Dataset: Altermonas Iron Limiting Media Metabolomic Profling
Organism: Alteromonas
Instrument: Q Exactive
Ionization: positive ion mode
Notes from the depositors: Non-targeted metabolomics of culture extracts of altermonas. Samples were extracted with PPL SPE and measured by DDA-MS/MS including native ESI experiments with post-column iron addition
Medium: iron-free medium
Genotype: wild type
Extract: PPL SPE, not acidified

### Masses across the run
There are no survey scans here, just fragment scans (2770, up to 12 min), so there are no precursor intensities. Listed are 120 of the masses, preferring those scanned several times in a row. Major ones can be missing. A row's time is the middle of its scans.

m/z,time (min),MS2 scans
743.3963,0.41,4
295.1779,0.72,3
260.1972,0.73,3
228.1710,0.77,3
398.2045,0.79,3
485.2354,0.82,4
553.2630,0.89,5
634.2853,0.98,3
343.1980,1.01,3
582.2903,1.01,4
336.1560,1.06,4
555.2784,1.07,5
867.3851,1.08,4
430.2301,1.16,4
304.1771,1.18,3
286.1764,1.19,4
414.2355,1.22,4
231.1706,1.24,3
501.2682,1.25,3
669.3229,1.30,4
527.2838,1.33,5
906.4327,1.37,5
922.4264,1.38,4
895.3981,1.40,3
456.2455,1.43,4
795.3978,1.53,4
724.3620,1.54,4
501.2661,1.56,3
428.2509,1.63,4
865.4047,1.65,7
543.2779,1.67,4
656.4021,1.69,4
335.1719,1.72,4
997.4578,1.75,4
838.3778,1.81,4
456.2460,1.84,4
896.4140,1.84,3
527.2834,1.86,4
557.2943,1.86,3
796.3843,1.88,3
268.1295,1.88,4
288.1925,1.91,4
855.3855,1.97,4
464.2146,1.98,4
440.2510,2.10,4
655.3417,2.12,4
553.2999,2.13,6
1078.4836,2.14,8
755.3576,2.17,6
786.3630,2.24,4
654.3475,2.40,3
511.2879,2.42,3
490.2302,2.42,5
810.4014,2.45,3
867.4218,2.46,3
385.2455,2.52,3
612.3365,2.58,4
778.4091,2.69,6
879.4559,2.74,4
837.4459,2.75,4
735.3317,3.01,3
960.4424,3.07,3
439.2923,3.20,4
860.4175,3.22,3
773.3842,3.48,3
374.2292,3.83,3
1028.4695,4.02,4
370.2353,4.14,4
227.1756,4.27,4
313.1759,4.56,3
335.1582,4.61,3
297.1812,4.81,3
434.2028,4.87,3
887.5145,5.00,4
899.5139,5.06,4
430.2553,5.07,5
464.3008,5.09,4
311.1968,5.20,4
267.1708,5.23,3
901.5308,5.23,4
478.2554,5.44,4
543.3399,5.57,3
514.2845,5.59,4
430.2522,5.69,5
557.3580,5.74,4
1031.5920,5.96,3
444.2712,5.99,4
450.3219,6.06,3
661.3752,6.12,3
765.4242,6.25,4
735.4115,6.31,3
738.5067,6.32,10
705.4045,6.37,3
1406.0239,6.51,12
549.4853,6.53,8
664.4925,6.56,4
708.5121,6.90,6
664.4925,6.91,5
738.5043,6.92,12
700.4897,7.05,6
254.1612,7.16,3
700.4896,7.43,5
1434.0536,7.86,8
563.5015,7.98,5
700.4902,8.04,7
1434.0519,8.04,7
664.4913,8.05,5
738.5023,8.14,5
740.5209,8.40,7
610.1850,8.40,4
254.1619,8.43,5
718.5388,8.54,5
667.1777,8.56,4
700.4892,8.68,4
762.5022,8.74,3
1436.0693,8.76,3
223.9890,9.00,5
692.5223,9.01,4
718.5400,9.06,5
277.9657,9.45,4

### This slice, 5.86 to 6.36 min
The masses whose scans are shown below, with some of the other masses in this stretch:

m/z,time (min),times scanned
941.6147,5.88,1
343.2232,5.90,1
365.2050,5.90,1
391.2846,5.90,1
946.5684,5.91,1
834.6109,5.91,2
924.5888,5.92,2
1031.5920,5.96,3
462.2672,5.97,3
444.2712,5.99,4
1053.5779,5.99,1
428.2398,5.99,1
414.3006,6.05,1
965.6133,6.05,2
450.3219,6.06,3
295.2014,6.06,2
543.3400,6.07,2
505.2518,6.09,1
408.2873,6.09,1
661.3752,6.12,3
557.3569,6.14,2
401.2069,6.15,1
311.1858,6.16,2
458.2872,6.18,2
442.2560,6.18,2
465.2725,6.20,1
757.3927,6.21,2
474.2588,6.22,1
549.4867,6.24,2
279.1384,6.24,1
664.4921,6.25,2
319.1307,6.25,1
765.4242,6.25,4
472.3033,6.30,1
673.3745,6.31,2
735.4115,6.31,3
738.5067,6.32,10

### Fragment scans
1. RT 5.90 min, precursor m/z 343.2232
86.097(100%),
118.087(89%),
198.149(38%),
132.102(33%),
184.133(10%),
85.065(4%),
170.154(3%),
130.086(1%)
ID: C17H31N2O5+; most likely C17H30N2O5 as [M+H]+. No structure assigned. Estimated probability 1.00. Class: Carboxylic acids and derivatives.
Peak formulas, by exact mass:
  85.065 C5H9O+
  86.097 C5H12N+
  118.087 C5H12NO2+
  132.102 C6H14NO2+
  184.133 C10H18NO2+
  198.149 C11H20NO2+
Ranked candidates for C17H30N2O5 [M+H]+:
  CC(C)CC(=O)C(=O)NC(CC(C)C)C(=O)NC(C(=O)O)C(C)C (in silico) (0.07)
  CCC(C)C(=O)C(=O)NC(CC(C)C)C(=O)NC(C(=O)O)C(C)C (in silico) (0.03)
  something else (0.90)

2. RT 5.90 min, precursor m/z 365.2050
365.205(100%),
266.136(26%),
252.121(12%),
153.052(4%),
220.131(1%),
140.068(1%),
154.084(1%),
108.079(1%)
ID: Elutes with scan 1, and the two masses fit one molecule, C17H30N2O5, as [M+H]+ there and [M+Na]+ here. That would make the ion C17H30N2NaO5+.
Peak formulas, by exact mass:
  153.052 C6H10NaO3+
  252.121 C11H19NNaO4+
  266.136 C12H21NNaO4+
  365.205 C17H30N2NaO5+ precursor
Ranked candidates for C17H30N2O5 [M+Na]+:
  CC(C)CC(=O)C(=O)NC(CC(C)C)C(=O)NC(C(=O)O)C(C)C (in silico) (0.10)
  CCC(C)C(NC(=O)C(=O)CC(C)C)C(=O)NC(C(=O)O)C(C)C (in silico) (0.06)
  something else (0.84)

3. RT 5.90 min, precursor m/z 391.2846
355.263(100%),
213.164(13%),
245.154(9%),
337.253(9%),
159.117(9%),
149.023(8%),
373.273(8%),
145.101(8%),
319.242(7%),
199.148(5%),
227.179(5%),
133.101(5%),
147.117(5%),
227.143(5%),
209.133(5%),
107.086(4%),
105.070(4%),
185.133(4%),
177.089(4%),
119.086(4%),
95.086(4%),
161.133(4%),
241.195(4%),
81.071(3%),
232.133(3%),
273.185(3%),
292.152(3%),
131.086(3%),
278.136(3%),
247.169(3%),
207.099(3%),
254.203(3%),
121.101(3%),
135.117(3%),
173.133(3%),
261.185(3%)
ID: Level 2: cholic acid | C24H40O5 | [M+H-H2O]+ | OC(=O)CCC(C)C1CCC2C3C(O)CC4CC(O)CCC4(C)C3CC(O)C12C The isomer 1,3,12-Trihydroxycholan-24-oic acid (CC(CCC(=O)O)C1CCC2C3CCC4CC(O)CC(O)C4(C)C3CC(O)C12C) fits about as well. Class: Steroids and steroid derivatives.
Peak formulas, by exact mass:
  81.071 C6H9+
  95.086 C7H11+
  105.070 C8H9+
  107.086 C8H11+
  119.086 C9H11+
  121.101 C9H13+
  131.086 C10H11+
  133.101 C10H13+
  135.117 C10H15+
  145.101 C11H13+
  147.117 C11H15+
  149.023 C8H5O3+
  159.117 C12H15+
  161.133 C12H17+
  173.133 C13H17+
  185.133 C14H17+
  199.148 C15H19+
  209.133 C16H17+
  213.164 C16H21+
  227.179 C17H23+
  241.195 C18H25+
  245.154 C16H21O2+
  247.169 C16H23O2+
  319.242 C24H31+
  337.253 C24H33O+
  355.263 C24H35O2+
  373.273 C24H37O3+

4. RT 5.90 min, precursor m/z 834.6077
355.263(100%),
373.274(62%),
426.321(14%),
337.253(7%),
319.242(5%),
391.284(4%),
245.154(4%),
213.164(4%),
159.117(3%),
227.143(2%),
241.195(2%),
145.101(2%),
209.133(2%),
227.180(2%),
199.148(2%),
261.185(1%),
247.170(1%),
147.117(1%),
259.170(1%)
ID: Appears at about the same time as scan 3, and together they fit one molecule, C24H40O5, as [M+H-H2O]+ there and [2M+NH4]+ here. The ion is then C48H84NO10+.
Peak formulas, by exact mass:
  319.242 C24H31+
  337.253 C24H33O+
  355.263 C24H35O2+
  373.274 C24H37O3+
  391.284 C24H39O4+
  426.321 C24H44NO5+

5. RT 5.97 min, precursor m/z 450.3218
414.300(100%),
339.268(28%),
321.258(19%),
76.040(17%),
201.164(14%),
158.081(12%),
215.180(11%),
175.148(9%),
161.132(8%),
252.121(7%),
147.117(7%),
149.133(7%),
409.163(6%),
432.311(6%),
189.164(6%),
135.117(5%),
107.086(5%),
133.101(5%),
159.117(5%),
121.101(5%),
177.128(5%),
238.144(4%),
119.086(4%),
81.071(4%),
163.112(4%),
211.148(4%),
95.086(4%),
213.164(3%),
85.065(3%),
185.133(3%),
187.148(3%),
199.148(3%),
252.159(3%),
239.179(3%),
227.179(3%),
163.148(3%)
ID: Glycoursodeoxycholic acid, C26H43NO5, [M+H]+, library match (level 2). SMILES CC(CCC(=O)NCC(=O)O)C1CCC2C3C(O)CC4CC(O)CCC4(C)C3CCC12C Alternative with the same formula: glycodeoxycholic acid (CC(CCC(=O)NCC(=O)O)C1CCC2C3CCC4CC(O)CCC4(C)C3CC(O)C12C). Compound class: Steroids and steroid derivatives.
Peak formulas, by exact mass:
  76.040 C2H6NO2+
  81.071 C6H9+
  85.065 C5H9O+
  95.086 C7H11+
  107.086 C8H11+
  119.086 C9H11+
  121.101 C9H13+
  133.101 C10H13+
  135.117 C10H15+
  147.117 C11H15+
  149.133 C11H17+
  158.081 C7H12NO3+
  159.117 C12H15+
  161.132 C12H17+
  163.112 C11H15O+
  163.148 C12H19+
  175.148 C13H19+
  177.128 C12H17O+
  185.133 C14H17+
  187.148 C14H19+
  189.164 C14H21+
  199.148 C15H19+
  201.164 C15H21+
  211.148 C16H19+
  213.164 C16H21+
  215.180 C16H23+
  227.179 C17H23+
  238.144 C13H20NO3+
  239.179 C18H23+
  252.159 C14H22NO3+
  321.258 C24H33+
  339.268 C24H35O+
  414.300 C26H40NO3+
  432.311 C26H42NO4+

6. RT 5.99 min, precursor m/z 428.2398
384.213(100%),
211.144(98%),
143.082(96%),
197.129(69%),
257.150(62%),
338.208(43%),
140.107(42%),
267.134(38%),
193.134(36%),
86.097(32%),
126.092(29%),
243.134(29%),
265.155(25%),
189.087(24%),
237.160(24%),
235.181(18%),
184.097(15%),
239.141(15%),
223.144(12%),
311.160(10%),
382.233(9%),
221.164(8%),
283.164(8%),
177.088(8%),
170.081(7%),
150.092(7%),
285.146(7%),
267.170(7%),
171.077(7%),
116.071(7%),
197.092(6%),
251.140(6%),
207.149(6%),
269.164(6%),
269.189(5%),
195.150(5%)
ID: Level 4: C20H33N3O7 | [M+H]+.
Peak formulas, by exact mass:
  86.097 C5H12N+
  116.071 C5H10NO2+
  126.092 C7H12NO+
  140.107 C8H14NO+
  143.082 C6H11N2O2+
  150.092 C9H12NO+
  170.081 C8H12NO3+
  171.077 C7H11N2O3+
  184.097 C9H14NO3+
  189.087 C7H13N2O4+
  193.134 C11H17N2O+
  195.150 C11H19N2O+
  197.092 C9H13N2O3+
  197.129 C10H17N2O2+
  207.149 C12H19N2O+
  211.144 C11H19N2O2+
  223.144 C12H19N2O2+
  235.181 C14H23N2O+
  237.160 C13H21N2O2+
  243.134 C11H19N2O4+
  251.140 C13H19N2O3+
  257.150 C12H21N2O4+
  265.155 C14H21N2O3+
  267.134 C13H19N2O4+
  267.170 C14H23N2O3+
  285.146 C13H21N2O5+
  311.160 C15H23N2O5+
  338.208 C17H28N3O4+
  382.233 C19H32N3O5+
  384.213 C18H30N3O6+

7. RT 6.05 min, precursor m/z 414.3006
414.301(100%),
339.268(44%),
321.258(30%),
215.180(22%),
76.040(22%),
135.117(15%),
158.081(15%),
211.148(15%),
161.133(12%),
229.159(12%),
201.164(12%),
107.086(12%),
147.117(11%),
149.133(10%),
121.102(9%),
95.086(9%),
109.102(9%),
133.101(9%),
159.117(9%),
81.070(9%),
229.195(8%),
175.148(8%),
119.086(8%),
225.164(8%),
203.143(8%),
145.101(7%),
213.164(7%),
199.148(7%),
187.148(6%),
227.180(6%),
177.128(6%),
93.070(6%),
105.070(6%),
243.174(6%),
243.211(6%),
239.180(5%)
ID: Appears at about the same time as scan 5, and together they fit one molecule, C26H43NO5, as [M+H]+ there and [M+H-2H2O]+ here. That would make the ion C26H40NO3+.
Peak formulas, by exact mass:
  76.040 C2H6NO2+
  81.070 C6H9+
  93.070 C7H9+
  95.086 C7H11+
  105.070 C8H9+
  107.086 C8H11+
  109.102 C8H13+
  119.086 C9H11+
  121.102 C9H13+
  133.101 C10H13+
  135.117 C10H15+
  145.101 C11H13+
  147.117 C11H15+
  149.133 C11H17+
  158.081 C7H12NO3+
  159.117 C12H15+
  161.133 C12H17+
  175.148 C13H19+
  177.128 C12H17O+
  187.148 C14H19+
  199.148 C15H19+
  201.164 C15H21+
  203.143 C14H19O+
  211.148 C16H19+
  213.164 C16H21+
  215.180 C16H23+
  225.164 C17H21+
  227.180 C17H23+
  229.159 C16H21O+
  229.195 C17H25+
  239.180 C18H23+
  243.174 C17H23O+
  243.211 C18H27+
  321.258 C24H33+
  339.268 C24H35O+
  414.301 C26H40NO3+ precursor

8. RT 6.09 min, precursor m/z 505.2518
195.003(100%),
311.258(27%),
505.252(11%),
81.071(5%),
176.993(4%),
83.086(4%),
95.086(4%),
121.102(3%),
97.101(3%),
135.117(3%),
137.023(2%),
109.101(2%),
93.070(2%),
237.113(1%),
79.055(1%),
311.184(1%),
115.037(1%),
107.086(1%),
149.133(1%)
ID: C22H43NaO9P+; most likely C22H43O9P as [M+Na]+. No structure assigned. Estimated probability 0.99. Class: Glycerophospholipids.
Peak formulas, by exact mass:
  81.071 C6H9+
  83.086 C6H11+
  176.993 C3H7NaO5P+
  195.003 C3H9NaO6P+
  311.258 C19H35O3+
  505.252 C22H43NaO9P+ precursor

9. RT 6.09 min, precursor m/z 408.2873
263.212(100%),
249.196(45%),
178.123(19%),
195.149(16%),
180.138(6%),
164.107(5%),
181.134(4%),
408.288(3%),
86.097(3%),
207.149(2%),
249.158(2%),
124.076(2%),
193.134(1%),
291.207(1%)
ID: Composition C22H38N3O4+; not identified further. Estimated probability 0.96. Class: Carboxylic acids and derivatives.
Peak formulas, by exact mass:
  164.107 C10H14NO+
  178.123 C11H16NO+
  180.138 C11H18NO+
  195.149 C11H19N2O+
  249.196 C15H25N2O+
  263.212 C16H27N2O+
  408.288 C22H38N3O4+ precursor

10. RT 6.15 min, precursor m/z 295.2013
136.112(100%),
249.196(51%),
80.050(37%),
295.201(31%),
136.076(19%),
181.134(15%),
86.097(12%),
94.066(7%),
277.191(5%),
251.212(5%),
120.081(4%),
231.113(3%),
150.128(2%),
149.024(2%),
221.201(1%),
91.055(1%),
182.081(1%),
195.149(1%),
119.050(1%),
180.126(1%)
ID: Best ion formula, uncertain: C16H27N2O3+. This scan alone may not settle the call. Estimated probability 0.53.
Peak formulas, by exact mass:
  80.050 C5H6N+
  86.097 C5H12N+
  94.066 C6H8N+
  136.076 C8H10NO+
  136.112 C9H14N+
  181.134 C10H17N2O+
  249.196 C15H25N2O+
  251.212 C15H27N2O+
  277.191 C16H25N2O2+
  295.201 C16H27N2O3+ precursor

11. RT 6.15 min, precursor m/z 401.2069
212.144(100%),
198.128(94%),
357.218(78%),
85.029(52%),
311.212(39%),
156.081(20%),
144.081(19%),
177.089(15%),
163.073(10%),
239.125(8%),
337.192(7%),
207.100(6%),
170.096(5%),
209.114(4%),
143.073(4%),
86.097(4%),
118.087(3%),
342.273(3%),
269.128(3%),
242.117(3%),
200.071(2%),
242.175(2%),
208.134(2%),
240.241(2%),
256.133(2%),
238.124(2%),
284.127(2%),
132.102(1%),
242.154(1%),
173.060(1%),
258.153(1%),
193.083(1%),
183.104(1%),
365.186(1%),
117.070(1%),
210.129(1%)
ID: Best ion formula, uncertain: C22H29N2O5+. This scan alone may not settle the call. Estimated probability 0.81.
Peak formulas, by exact mass:
  85.029 C4H5O2+
  144.081 C10H10N+
  156.081 C11H10N+
  170.096 C12H12N+
  198.128 C14H16N+
  209.114 C7H17N2O5+
  212.144 C15H18N+
  311.212 C20H27N2O+
  337.192 C21H25N2O2+
  357.218 C21H29N2O3+

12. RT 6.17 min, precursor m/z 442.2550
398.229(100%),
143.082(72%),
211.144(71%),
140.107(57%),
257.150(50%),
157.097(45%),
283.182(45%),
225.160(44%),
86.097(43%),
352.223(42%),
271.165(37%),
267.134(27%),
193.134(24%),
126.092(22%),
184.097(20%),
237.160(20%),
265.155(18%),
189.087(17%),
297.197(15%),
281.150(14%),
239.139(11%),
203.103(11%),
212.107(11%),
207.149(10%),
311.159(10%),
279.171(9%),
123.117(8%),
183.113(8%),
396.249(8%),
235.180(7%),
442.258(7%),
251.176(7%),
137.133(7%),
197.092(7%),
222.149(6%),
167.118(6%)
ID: Composition C21H36N3O7+; not identified further. Estimated probability 0.93.
Peak formulas, by exact mass:
  86.097 C5H12N+
  123.117 C9H15+
  126.092 C7H12NO+
  137.133 C10H17+
  140.107 C8H14NO+
  143.082 C6H11N2O2+
  157.097 C7H13N2O2+
  167.118 C9H15N2O+
  183.113 C9H15N2O2+
  184.097 C9H14NO3+
  189.087 C7H13N2O4+
  193.134 C11H17N2O+
  197.092 C9H13N2O3+
  203.103 C8H15N2O4+
  207.149 C12H19N2O+
  211.144 C11H19N2O2+
  212.107 C14H14NO+
  222.149 C13H20NO2+
  225.160 C12H21N2O2+
  235.180 C14H23N2O+
  237.160 C13H21N2O2+
  239.139 C12H19N2O3+
  251.176 C14H23N2O2+
  257.150 C12H21N2O4+
  265.155 C14H21N2O3+
  267.134 C13H19N2O4+
  271.165 C13H23N2O4+
  279.171 C15H23N2O3+
  281.150 C14H21N2O4+
  283.182 C18H23N2O+
  297.197 C19H25N2O+
  352.223 C18H30N3O4+
  396.249 C20H34N3O5+
  398.229 C19H32N3O6+
  442.258 C21H36N3O7+ precursor

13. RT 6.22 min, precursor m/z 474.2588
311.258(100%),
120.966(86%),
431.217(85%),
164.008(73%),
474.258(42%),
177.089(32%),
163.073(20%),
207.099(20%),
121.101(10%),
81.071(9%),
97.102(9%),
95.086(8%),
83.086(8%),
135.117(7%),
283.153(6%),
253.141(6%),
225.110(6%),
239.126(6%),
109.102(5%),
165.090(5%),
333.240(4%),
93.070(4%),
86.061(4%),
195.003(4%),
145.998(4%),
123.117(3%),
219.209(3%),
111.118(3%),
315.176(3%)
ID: C21H42NNaO7P+; most likely C21H42NO7P as [M+Na]+. No structure assigned. Estimated probability 0.97. Class: Glycerophospholipids.
Peak formulas, by exact mass:
  81.071 C6H9+
  83.086 C6H11+
  86.061 C4H8NO+
  93.070 C7H9+
  95.086 C7H11+
  97.102 C7H13+
  109.102 C8H13+
  121.101 C9H13+
  135.117 C10H15+
  163.073 C8H12NaO2+
  164.008 C2H8NNaO4P+
  165.090 C8H14NaO2+
  177.089 C9H14NaO2+
  195.003 C3H9NaO6P+
  207.099 C10H16NaO3+
  225.110 C10H18NaO4+
  239.126 C11H20NaO4+
  253.141 C12H22NaO4+
  311.258 C19H35O3+
  333.240 C19H34NaO3+
  431.217 C19H37NaO7P+
  474.258 C21H42NNaO7P+ precursor

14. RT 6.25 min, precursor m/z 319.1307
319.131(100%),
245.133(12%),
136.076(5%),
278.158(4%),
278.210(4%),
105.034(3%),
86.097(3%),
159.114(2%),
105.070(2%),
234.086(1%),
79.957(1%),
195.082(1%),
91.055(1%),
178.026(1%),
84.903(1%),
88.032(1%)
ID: Low-mass fragments fit 136.076 C8H10NO+, 105.070 C8H9+, 91.055 C7H7+, 86.097 C5H12N+.

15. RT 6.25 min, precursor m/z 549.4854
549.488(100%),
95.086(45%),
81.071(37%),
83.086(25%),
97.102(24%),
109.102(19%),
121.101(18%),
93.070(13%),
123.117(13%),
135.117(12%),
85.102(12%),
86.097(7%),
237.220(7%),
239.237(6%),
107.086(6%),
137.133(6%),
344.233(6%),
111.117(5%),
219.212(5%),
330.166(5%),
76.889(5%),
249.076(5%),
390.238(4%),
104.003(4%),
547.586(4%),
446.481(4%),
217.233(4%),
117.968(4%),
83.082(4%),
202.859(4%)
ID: Low-mass fragments fit 135.117 C10H15+, 123.117 C9H15+, 121.101 C9H13+, 111.117 C8H15+, 109.102 C8H13+, 107.086 C8H11+, 97.102 C7H13+, 95.086 C7H11+, 93.070 C7H9+, 86.097 C5H12N+, 85.102 C6H13+, 83.086 C6H11+.

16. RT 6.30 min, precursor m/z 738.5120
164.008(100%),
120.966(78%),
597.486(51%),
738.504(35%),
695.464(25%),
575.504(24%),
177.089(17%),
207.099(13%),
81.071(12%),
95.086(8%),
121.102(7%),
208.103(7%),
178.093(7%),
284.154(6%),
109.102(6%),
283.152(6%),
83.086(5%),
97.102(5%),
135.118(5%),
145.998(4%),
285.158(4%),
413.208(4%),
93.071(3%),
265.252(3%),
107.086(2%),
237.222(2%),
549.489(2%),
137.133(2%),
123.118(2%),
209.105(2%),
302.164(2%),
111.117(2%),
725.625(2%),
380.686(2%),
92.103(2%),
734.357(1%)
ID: Low-mass fragments fit 121.102 C9H13+, 109.102 C8H13+, 95.086 C7H11+, 81.071 C6H9+.

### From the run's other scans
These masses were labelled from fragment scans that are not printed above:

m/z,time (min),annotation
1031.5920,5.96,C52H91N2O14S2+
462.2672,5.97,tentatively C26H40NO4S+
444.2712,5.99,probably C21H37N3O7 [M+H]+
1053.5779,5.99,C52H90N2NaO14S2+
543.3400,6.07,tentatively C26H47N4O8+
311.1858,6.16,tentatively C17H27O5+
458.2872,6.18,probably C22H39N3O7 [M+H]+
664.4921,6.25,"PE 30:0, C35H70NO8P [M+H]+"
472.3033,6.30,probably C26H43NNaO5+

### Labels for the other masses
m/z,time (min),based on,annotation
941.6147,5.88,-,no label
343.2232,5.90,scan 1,probably C17H30N2O5 [M+H]+
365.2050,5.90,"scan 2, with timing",probably [M+Na]+ of the molecule that gives 343.2232 (C17H30N2O5)
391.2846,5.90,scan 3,"putatively cholic acid or an isomer, C24H40O5 [M+H-H2O]+"
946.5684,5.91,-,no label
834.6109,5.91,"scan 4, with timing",probably [2M+NH4]+ of the molecule that gives 391.2846 (putatively cholic acid or an isomer)
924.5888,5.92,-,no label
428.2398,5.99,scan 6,probably C20H33N3O7 [M+H]+
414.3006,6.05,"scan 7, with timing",probably [M+H-2H2O]+ of the molecule that gives 450.3219 (putatively Glycoursodeoxycholic acid or an isomer)
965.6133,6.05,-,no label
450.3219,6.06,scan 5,"putatively Glycoursodeoxycholic acid or an isomer, C26H43NO5 [M+H]+"
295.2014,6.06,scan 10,tentatively C16H27N2O3+
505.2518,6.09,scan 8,probably C22H43O9P [M+Na]+
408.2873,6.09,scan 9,C22H38N3O4+
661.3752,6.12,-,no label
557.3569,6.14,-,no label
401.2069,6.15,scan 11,tentatively C22H29N2O5+
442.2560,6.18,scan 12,C21H36N3O7+
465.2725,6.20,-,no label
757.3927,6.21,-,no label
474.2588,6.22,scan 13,probably C21H42NO7P [M+Na]+
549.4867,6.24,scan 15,no label
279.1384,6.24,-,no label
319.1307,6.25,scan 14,no label
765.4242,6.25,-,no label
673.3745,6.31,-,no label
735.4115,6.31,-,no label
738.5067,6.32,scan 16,no label

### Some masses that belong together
- At 5.90 min, 2 masses probably come from one molecule, C17H30N2O5: 343.2232 [M+H]+ and 365.2050 [M+Na]+.
- At 5.90 min, 2 masses probably come from one molecule, putatively cholic acid or an isomer (C24H40O5): 391.2846 [M+H-H2O]+ and 834.6109 [2M+NH4]+.
- At 6.06 min, 2 masses probably come from one molecule, putatively Glycoursodeoxycholic acid or an isomer (C26H43NO5): 450.3219 [M+H]+ and 414.3006 [M+H-2H2O]+.